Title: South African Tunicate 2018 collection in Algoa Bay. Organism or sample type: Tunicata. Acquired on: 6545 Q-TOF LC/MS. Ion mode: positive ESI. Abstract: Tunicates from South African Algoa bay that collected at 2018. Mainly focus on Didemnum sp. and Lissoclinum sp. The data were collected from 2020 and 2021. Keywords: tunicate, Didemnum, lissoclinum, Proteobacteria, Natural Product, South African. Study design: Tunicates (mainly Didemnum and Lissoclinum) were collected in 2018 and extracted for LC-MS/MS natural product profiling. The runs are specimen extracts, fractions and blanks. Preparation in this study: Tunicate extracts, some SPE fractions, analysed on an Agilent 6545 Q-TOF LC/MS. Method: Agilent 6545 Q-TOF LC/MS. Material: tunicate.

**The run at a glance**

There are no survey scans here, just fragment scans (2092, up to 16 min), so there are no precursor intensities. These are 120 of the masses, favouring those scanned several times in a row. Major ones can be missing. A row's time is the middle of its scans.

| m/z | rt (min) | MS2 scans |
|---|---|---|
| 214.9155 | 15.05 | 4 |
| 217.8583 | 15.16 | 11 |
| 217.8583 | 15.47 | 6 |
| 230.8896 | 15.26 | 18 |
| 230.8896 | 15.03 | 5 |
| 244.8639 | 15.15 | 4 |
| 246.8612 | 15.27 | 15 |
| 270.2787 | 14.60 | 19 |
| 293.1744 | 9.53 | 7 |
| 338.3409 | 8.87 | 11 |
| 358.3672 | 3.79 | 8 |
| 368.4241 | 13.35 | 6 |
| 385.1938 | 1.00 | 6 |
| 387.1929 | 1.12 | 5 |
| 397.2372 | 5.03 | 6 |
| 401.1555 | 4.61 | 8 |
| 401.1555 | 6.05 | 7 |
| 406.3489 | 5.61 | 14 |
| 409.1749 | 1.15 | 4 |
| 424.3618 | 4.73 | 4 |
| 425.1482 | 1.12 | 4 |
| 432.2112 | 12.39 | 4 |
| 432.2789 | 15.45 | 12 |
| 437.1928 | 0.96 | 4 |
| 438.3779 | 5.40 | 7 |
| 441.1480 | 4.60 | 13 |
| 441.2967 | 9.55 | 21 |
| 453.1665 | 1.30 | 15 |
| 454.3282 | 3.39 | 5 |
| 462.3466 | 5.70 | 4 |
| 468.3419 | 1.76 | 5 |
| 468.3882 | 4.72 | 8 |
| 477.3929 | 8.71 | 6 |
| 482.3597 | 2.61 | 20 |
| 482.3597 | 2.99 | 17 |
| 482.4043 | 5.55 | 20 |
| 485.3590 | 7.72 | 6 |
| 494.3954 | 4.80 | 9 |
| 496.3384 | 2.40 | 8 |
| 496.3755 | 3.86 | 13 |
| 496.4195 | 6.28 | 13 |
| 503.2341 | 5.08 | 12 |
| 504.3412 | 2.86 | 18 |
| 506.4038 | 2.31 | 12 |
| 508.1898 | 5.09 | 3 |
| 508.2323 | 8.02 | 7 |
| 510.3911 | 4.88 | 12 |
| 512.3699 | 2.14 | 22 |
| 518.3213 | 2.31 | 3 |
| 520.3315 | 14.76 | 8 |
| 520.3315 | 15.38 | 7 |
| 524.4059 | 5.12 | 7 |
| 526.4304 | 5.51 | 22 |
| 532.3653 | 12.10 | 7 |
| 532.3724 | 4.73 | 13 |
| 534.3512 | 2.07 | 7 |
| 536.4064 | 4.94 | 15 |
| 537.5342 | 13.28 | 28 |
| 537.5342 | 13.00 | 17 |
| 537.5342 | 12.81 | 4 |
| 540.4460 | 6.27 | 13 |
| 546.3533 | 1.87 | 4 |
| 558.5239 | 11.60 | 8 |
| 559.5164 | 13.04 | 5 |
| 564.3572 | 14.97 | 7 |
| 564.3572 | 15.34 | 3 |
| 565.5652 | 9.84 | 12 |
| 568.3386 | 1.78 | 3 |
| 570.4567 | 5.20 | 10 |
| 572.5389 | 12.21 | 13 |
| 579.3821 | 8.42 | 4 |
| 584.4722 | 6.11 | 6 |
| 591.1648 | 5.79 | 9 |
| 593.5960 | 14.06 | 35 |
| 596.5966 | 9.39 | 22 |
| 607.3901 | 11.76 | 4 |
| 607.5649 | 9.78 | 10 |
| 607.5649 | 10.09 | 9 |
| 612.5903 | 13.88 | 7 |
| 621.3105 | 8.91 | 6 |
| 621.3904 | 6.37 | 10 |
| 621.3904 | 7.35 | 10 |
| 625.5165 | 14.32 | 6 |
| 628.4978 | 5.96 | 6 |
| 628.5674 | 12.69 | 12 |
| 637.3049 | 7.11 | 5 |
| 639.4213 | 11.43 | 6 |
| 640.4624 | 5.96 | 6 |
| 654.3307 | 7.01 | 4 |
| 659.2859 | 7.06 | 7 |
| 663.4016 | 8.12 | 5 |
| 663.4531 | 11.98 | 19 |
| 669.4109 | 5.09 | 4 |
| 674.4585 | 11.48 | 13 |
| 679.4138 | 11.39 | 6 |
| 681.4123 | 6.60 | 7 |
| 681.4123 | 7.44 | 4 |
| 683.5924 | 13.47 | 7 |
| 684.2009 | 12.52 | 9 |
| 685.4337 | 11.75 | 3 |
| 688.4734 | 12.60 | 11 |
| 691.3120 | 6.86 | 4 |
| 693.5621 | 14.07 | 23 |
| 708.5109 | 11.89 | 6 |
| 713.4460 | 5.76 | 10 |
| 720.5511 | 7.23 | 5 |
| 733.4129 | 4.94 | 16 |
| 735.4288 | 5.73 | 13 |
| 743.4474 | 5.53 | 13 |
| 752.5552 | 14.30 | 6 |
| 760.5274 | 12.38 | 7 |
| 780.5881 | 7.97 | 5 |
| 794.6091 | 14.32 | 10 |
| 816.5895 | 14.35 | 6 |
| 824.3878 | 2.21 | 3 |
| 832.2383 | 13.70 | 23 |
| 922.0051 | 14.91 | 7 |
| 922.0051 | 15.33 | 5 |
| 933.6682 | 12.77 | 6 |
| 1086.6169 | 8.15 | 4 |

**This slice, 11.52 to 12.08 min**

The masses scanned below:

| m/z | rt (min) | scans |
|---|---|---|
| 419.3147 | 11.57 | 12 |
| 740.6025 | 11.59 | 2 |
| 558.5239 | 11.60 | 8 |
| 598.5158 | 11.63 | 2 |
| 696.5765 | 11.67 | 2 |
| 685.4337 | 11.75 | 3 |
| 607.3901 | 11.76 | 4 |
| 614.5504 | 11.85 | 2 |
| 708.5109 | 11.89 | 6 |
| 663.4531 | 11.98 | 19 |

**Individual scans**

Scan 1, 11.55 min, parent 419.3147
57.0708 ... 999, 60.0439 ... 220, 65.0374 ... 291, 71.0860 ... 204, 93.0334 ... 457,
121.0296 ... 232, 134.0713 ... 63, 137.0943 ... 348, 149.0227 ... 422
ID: C26H43O4+; most likely C26H42O4 as [M+H]+. No structure assigned. (p = 0.93) Class: Benzene and substituted derivatives. This scan alone may not settle the call.

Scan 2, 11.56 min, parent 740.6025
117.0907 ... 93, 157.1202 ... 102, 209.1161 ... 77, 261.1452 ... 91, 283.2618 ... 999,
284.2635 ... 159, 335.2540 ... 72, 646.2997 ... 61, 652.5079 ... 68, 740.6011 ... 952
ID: Tentative composition C43H82NO8+. (p = 0.83)

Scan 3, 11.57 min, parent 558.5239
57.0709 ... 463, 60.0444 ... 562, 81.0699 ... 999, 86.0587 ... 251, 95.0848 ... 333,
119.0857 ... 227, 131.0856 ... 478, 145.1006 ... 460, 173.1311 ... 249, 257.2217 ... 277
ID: Tentative composition C37H68NO2+. This scan alone may not settle the call. (p = 0.84)

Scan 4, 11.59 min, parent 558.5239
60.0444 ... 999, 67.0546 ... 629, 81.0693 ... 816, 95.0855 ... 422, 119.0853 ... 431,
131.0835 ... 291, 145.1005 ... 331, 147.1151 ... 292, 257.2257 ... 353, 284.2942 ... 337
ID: Tentative composition C37H68NO2+. This scan alone may not settle the call. (p = 0.84)

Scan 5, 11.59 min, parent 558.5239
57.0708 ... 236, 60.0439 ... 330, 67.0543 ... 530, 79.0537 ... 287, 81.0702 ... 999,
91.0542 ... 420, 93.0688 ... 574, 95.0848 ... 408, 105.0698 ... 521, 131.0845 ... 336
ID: Tentative composition C37H68NO2+. This scan alone may not settle the call. (p = 0.84)

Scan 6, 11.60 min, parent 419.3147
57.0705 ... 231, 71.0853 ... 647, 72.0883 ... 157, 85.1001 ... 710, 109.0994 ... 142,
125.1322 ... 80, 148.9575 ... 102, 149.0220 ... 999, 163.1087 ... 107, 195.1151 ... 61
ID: The ion is C26H43O4+. This scan alone may not settle the call.

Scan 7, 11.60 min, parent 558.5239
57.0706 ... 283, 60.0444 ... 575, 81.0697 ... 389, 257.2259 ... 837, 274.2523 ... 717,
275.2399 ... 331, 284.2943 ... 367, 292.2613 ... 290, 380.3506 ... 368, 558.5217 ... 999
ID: Tentative composition C37H68NO2+. (p = 0.62)

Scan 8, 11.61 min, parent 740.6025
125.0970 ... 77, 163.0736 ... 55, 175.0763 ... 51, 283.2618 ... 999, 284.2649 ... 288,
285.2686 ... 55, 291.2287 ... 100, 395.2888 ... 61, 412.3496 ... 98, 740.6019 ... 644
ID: Tentative composition C43H82NO8+. (p = 0.83)

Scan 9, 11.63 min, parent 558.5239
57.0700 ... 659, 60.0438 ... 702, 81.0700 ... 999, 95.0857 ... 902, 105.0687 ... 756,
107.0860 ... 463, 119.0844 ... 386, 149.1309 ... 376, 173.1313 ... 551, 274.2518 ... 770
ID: Tentatively the lipid Cer 37:3;O2 (C37H69NO3, [M+H-H2O]+). (p = 0.68)

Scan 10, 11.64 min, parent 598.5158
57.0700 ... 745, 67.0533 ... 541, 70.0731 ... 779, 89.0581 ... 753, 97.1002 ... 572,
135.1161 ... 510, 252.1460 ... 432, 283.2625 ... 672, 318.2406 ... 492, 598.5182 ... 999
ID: Tentative composition C37H69NNaO3+. This ion alone may not settle the call. (p = 0.74)

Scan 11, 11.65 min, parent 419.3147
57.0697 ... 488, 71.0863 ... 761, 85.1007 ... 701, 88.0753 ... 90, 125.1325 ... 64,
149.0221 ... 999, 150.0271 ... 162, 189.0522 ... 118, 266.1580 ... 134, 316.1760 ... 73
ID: C26H43O4+; most likely C26H42O4 as [M+H]+. No structure assigned. This scan alone may not settle the call. (p = 0.87)

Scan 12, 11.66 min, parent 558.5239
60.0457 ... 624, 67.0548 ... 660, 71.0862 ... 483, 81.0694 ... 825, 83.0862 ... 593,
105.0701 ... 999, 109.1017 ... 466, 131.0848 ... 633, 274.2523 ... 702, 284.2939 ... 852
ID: Tentative composition C37H68NO2+. This scan alone may not settle the call. (p = 0.87)

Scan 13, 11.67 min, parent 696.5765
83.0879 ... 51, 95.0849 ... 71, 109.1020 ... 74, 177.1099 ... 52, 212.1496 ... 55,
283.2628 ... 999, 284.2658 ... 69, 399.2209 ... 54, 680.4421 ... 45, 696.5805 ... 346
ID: C41H78NO7+; most likely C41H74O7 as [M+NH4]+. No structure assigned. (p = 0.83).
Chance of each structure for C41H74O7 [M+NH4]+: CCCCCCCCCCCCCCCCCC(=O)C(O)(C(O)C(=O)CCCCCCCCCCCCCCC)C1(O)C(=O)CCC1=O 0.15 | CCCCCCCCCCCCCCCCC(=O)C(O)C(O)(C(=O)CCCCCCCCCCCCCCCC)C1(O)C(=O)CCC1=O 0.12 | something else 0.73

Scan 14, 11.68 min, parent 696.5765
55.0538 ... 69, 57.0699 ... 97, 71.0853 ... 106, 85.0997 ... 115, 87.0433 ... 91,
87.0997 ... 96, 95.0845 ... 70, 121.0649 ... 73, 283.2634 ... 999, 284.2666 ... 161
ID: Tentative composition C41H78NO7+. (p = 0.82)

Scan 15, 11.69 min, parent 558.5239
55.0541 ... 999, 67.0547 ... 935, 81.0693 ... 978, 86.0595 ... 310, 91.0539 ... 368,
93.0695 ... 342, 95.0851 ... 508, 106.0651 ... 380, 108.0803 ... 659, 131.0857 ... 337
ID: Tentative composition C37H68NO2+. This scan alone may not settle the call. (p = 0.81)

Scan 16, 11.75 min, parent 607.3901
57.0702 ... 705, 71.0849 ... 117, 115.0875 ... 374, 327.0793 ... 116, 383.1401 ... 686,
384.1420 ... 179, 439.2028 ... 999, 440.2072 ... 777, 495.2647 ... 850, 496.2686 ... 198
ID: C38H56O4P+; most likely C38H55O4P as [M+H]+. No structure assigned. (p = 0.79). Class: Organic phosphoric acids and derivatives.
Chance of each structure for C38H55O4P [M+H]+: CC(C)(C)c1ccc(OP(=O)(Oc2ccc(C(C)(C)C)cc2C(C)(C)C)Oc2ccc(C(C)(C)C)cc2C(C)(C)C)cc1 (in silico) 0.20 | something else 0.80

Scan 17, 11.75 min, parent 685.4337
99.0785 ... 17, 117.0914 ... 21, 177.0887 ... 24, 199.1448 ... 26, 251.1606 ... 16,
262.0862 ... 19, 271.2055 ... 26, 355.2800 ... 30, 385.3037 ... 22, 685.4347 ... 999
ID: Tentative composition C42H63NaO4P+. This ion alone may not settle the call.

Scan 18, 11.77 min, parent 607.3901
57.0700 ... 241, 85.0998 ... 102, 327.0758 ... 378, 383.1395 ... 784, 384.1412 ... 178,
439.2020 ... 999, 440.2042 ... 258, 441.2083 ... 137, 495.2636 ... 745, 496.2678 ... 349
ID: C38H56O4P+; most likely C38H55O4P as [M+H]+. No structure assigned. (p = 0.88). Class: Organic phosphoric acids and derivatives.
Chance of each structure for C38H55O4P [M+H]+: CC(C)(C)c1ccc(OP(=O)(Oc2ccc(C(C)(C)C)cc2C(C)(C)C)Oc2ccc(C(C)(C)C)cc2C(C)(C)C)cc1 (in silico) 0.16 | (2-tert-butylphenyl) bis(2,4-ditert-butylphenyl) phosphate, CC(C)(C)c1ccc(OP(=O)(Oc2ccccc2C(C)(C)C)Oc2ccc(C(C)(C)C)cc2C(C)(C)C)c(C(C)(C)C)c1 0.05 | something else 0.79

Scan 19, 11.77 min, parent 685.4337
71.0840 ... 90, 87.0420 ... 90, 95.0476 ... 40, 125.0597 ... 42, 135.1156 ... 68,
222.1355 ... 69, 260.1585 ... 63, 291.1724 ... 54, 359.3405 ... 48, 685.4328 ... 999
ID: Tentative composition C42H63NaO4P+. This ion alone may not settle the call.

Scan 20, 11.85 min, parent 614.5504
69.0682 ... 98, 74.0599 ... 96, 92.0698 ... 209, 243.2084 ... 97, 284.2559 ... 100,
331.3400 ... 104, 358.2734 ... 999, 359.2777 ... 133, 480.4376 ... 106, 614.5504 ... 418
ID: Small ions: 92.0698 C3H10NO2+, 74.0599 C3H8NO+. Tentative formulas, best first: C40H72NO3+, score 0.72. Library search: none.

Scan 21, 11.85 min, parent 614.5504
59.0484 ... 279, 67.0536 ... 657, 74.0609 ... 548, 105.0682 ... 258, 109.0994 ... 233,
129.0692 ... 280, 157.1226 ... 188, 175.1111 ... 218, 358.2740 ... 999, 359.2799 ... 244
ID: Small ions: 157.1226 C9H17O2+, 129.0692 C10H9+, 74.0609 C3H8NO+, 67.0536 C5H7+, 59.0484 C3H7O+. Tentative formulas, best first: C40H72NO3+, score 0.80. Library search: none.

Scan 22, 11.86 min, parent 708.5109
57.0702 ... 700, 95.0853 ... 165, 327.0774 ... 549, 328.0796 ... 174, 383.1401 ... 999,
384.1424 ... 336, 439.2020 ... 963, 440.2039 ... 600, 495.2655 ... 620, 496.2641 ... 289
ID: Small ions: 95.0853 C7H11+, 57.0702 C4H9+. No confident formula. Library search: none.

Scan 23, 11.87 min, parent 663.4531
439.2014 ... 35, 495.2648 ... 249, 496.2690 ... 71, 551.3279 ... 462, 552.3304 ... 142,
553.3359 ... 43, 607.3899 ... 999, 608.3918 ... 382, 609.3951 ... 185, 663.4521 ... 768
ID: Neutral losses: C4H8 to 607.3899. [M+H]+ of C42H63O4P, probably Tris(2,4-di-tert-butylphenyl)phosphate, CC(C)(C)c1ccc(OP(=O)(Oc2ccc(C(C)(C)C)cc2C(C)(C)C)Oc2ccc(C(C)(C)C)cc2C(C)(C)C)c(C(C)(C)C)c1. (p = 0.88). Class: Organic phosphoric acids and derivatives.
Chance of each structure for C42H63O4P [M+H]+: Tris(2,4-di-tert-butylphenyl)phosphate, CC(C)(C)c1ccc(OP(=O)(Oc2ccc(C(C)(C)C)cc2C(C)(C)C)Oc2ccc(C(C)(C)C)cc2C(C)(C)C)c(C(C)(C)C)c1 0.88 | something else 0.12

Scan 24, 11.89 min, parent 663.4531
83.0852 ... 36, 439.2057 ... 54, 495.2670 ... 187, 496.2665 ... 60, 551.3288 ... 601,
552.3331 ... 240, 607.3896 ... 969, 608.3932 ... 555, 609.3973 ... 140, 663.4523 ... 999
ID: Neutral losses: C4H8 to 607.3896. [M+H]+ of C42H63O4P, probably Tris(2,4-di-tert-butylphenyl)phosphate, CC(C)(C)c1ccc(OP(=O)(Oc2ccc(C(C)(C)C)cc2C(C)(C)C)Oc2ccc(C(C)(C)C)cc2C(C)(C)C)c(C(C)(C)C)c1. (p = 0.88). Class: Organic phosphoric acids and derivatives.
Chance of each structure for C42H63O4P [M+H]+: Tris(2,4-di-tert-butylphenyl)phosphate, CC(C)(C)c1ccc(OP(=O)(Oc2ccc(C(C)(C)C)cc2C(C)(C)C)Oc2ccc(C(C)(C)C)cc2C(C)(C)C)c(C(C)(C)C)c1 0.88 | something else 0.12

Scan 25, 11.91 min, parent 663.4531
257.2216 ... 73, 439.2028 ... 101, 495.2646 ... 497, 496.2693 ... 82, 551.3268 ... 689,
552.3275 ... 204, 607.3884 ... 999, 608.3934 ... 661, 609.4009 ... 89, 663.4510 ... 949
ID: Neutral losses: C4H8 to 607.3884. The ion is C42H64O4P+. This scan alone may not settle the call. (p = 0.97)

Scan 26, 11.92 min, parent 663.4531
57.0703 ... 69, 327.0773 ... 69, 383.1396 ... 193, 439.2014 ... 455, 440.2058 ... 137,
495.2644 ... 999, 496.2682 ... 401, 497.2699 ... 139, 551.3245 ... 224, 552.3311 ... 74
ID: [M+H]+ of C42H63O4P, probably Tris(2,4-di-tert-butylphenyl)phosphate, CC(C)(C)c1ccc(OP(=O)(Oc2ccc(C(C)(C)C)cc2C(C)(C)C)Oc2ccc(C(C)(C)C)cc2C(C)(C)C)c(C(C)(C)C)c1. (p = 0.82). Class: Organic phosphoric acids and derivatives.
Chance of each structure for C42H63O4P [M+H]+: Tris(2,4-di-tert-butylphenyl)phosphate, CC(C)(C)c1ccc(OP(=O)(Oc2ccc(C(C)(C)C)cc2C(C)(C)C)Oc2ccc(C(C)(C)C)cc2C(C)(C)C)c(C(C)(C)C)c1 0.82 | something else 0.18

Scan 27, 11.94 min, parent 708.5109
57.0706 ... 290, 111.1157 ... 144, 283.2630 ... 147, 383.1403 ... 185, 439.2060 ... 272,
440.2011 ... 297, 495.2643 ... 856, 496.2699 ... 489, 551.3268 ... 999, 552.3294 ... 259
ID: Small ions: 57.0706 C4H9+. No confident formula. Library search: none.

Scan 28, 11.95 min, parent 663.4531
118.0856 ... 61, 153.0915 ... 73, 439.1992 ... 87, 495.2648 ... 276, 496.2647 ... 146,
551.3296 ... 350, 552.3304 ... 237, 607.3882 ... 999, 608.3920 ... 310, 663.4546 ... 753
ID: Neutral losses: C4H8 to 607.3882. [M+H]+ of C42H63O4P, probably Tris(2,4-di-tert-butylphenyl)phosphate, CC(C)(C)c1ccc(OP(=O)(Oc2ccc(C(C)(C)C)cc2C(C)(C)C)Oc2ccc(C(C)(C)C)cc2C(C)(C)C)c(C(C)(C)C)c1. (p = 0.86). Class: Organic phosphoric acids and derivatives.
Chance of each structure for C42H63O4P [M+H]+: Tris(2,4-di-tert-butylphenyl)phosphate, CC(C)(C)c1ccc(OP(=O)(Oc2ccc(C(C)(C)C)cc2C(C)(C)C)Oc2ccc(C(C)(C)C)cc2C(C)(C)C)c(C(C)(C)C)c1 0.86 | something else 0.14

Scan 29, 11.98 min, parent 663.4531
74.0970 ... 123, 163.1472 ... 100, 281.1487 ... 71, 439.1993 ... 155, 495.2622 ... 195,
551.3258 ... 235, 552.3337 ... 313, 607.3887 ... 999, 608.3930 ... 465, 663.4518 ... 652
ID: Neutral losses: C4H8 to 607.3887. C42H64O4P+; most likely C42H63O4P as [M+H]+. No structure assigned. This scan alone may not settle the call. (p = 0.74)

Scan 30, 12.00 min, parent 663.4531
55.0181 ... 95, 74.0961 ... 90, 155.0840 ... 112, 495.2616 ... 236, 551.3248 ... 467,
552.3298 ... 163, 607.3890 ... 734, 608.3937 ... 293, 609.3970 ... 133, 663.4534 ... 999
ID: Neutral losses: C4H8 to 607.3890. The ion is C42H64O4P+. This scan alone may not settle the call.

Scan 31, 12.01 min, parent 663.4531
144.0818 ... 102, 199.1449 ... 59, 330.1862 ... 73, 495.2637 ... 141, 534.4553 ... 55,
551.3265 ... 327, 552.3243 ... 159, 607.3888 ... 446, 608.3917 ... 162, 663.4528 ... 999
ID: Neutral losses: C4H8 to 607.3888. C42H64O4P+; most likely C42H63O4P as [M+H]+. No structure assigned. This scan alone may not settle the call. (p = 0.74)

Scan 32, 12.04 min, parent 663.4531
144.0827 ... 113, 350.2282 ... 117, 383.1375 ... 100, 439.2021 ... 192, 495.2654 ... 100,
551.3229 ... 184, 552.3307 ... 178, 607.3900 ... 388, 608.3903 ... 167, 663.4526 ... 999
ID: Neutral losses: C4H8 to 607.3900. Tentatively Tris(2,4-di-tert-butylphenyl)phosphate, CC(C)(C)c1ccc(OP(=O)(Oc2ccc(C(C)(C)C)cc2C(C)(C)C)Oc2ccc(C(C)(C)C)cc2C(C)(C)C)c(C(C)(C)C)c1 or a related isomer (C42H63O4P, [M+H]+).

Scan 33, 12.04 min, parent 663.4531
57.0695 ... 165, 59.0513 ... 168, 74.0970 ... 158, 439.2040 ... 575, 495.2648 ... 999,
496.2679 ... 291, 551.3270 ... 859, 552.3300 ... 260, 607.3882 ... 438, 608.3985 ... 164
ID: Neutral losses: C4H8 to 607.3882. [M+H]+ of C42H63O4P, probably Tris(2,4-di-tert-butylphenyl)phosphate, CC(C)(C)c1ccc(OP(=O)(Oc2ccc(C(C)(C)C)cc2C(C)(C)C)Oc2ccc(C(C)(C)C)cc2C(C)(C)C)c(C(C)(C)C)c1. (p = 0.80).
Chance of each structure for C42H63O4P [M+H]+: Tris(2,4-di-tert-butylphenyl)phosphate, CC(C)(C)c1ccc(OP(=O)(Oc2ccc(C(C)(C)C)cc2C(C)(C)C)Oc2ccc(C(C)(C)C)cc2C(C)(C)C)c(C(C)(C)C)c1 0.80 | something else 0.20

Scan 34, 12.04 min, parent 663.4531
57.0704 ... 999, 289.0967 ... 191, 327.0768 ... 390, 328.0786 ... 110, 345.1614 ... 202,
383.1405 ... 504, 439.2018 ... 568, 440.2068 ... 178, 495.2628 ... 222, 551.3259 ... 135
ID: C42H64O4P+; most likely C42H63O4P as [M+H]+. No structure assigned. (p = 0.79)

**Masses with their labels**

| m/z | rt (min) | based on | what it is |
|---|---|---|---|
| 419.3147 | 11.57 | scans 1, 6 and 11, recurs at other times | probably C26H42O4 [M+H]+ (perhaps background, or a peak's tail) |
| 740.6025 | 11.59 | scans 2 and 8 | tentatively C43H82NO8+ |
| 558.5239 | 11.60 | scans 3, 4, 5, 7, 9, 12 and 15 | tentatively Cer 37:3;O2, C37H69NO3 [M+H-H2O]+ |
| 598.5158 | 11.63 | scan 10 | tentatively C37H69NNaO3+ |
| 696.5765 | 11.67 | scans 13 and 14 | probably C41H74O7 [M+NH4]+ |
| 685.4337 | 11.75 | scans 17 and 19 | tentatively C42H63NaO4P+ |
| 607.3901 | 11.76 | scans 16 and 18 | probably C38H55O4P [M+H]+ |
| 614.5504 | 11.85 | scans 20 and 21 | unlabelled |
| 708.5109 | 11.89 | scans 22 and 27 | unlabelled |
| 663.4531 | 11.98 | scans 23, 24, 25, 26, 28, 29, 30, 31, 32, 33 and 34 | likely Tris(2,4-di-tert-butylphenyl)phosphate, C42H63O4P [M+H]+, usually a lab contaminant |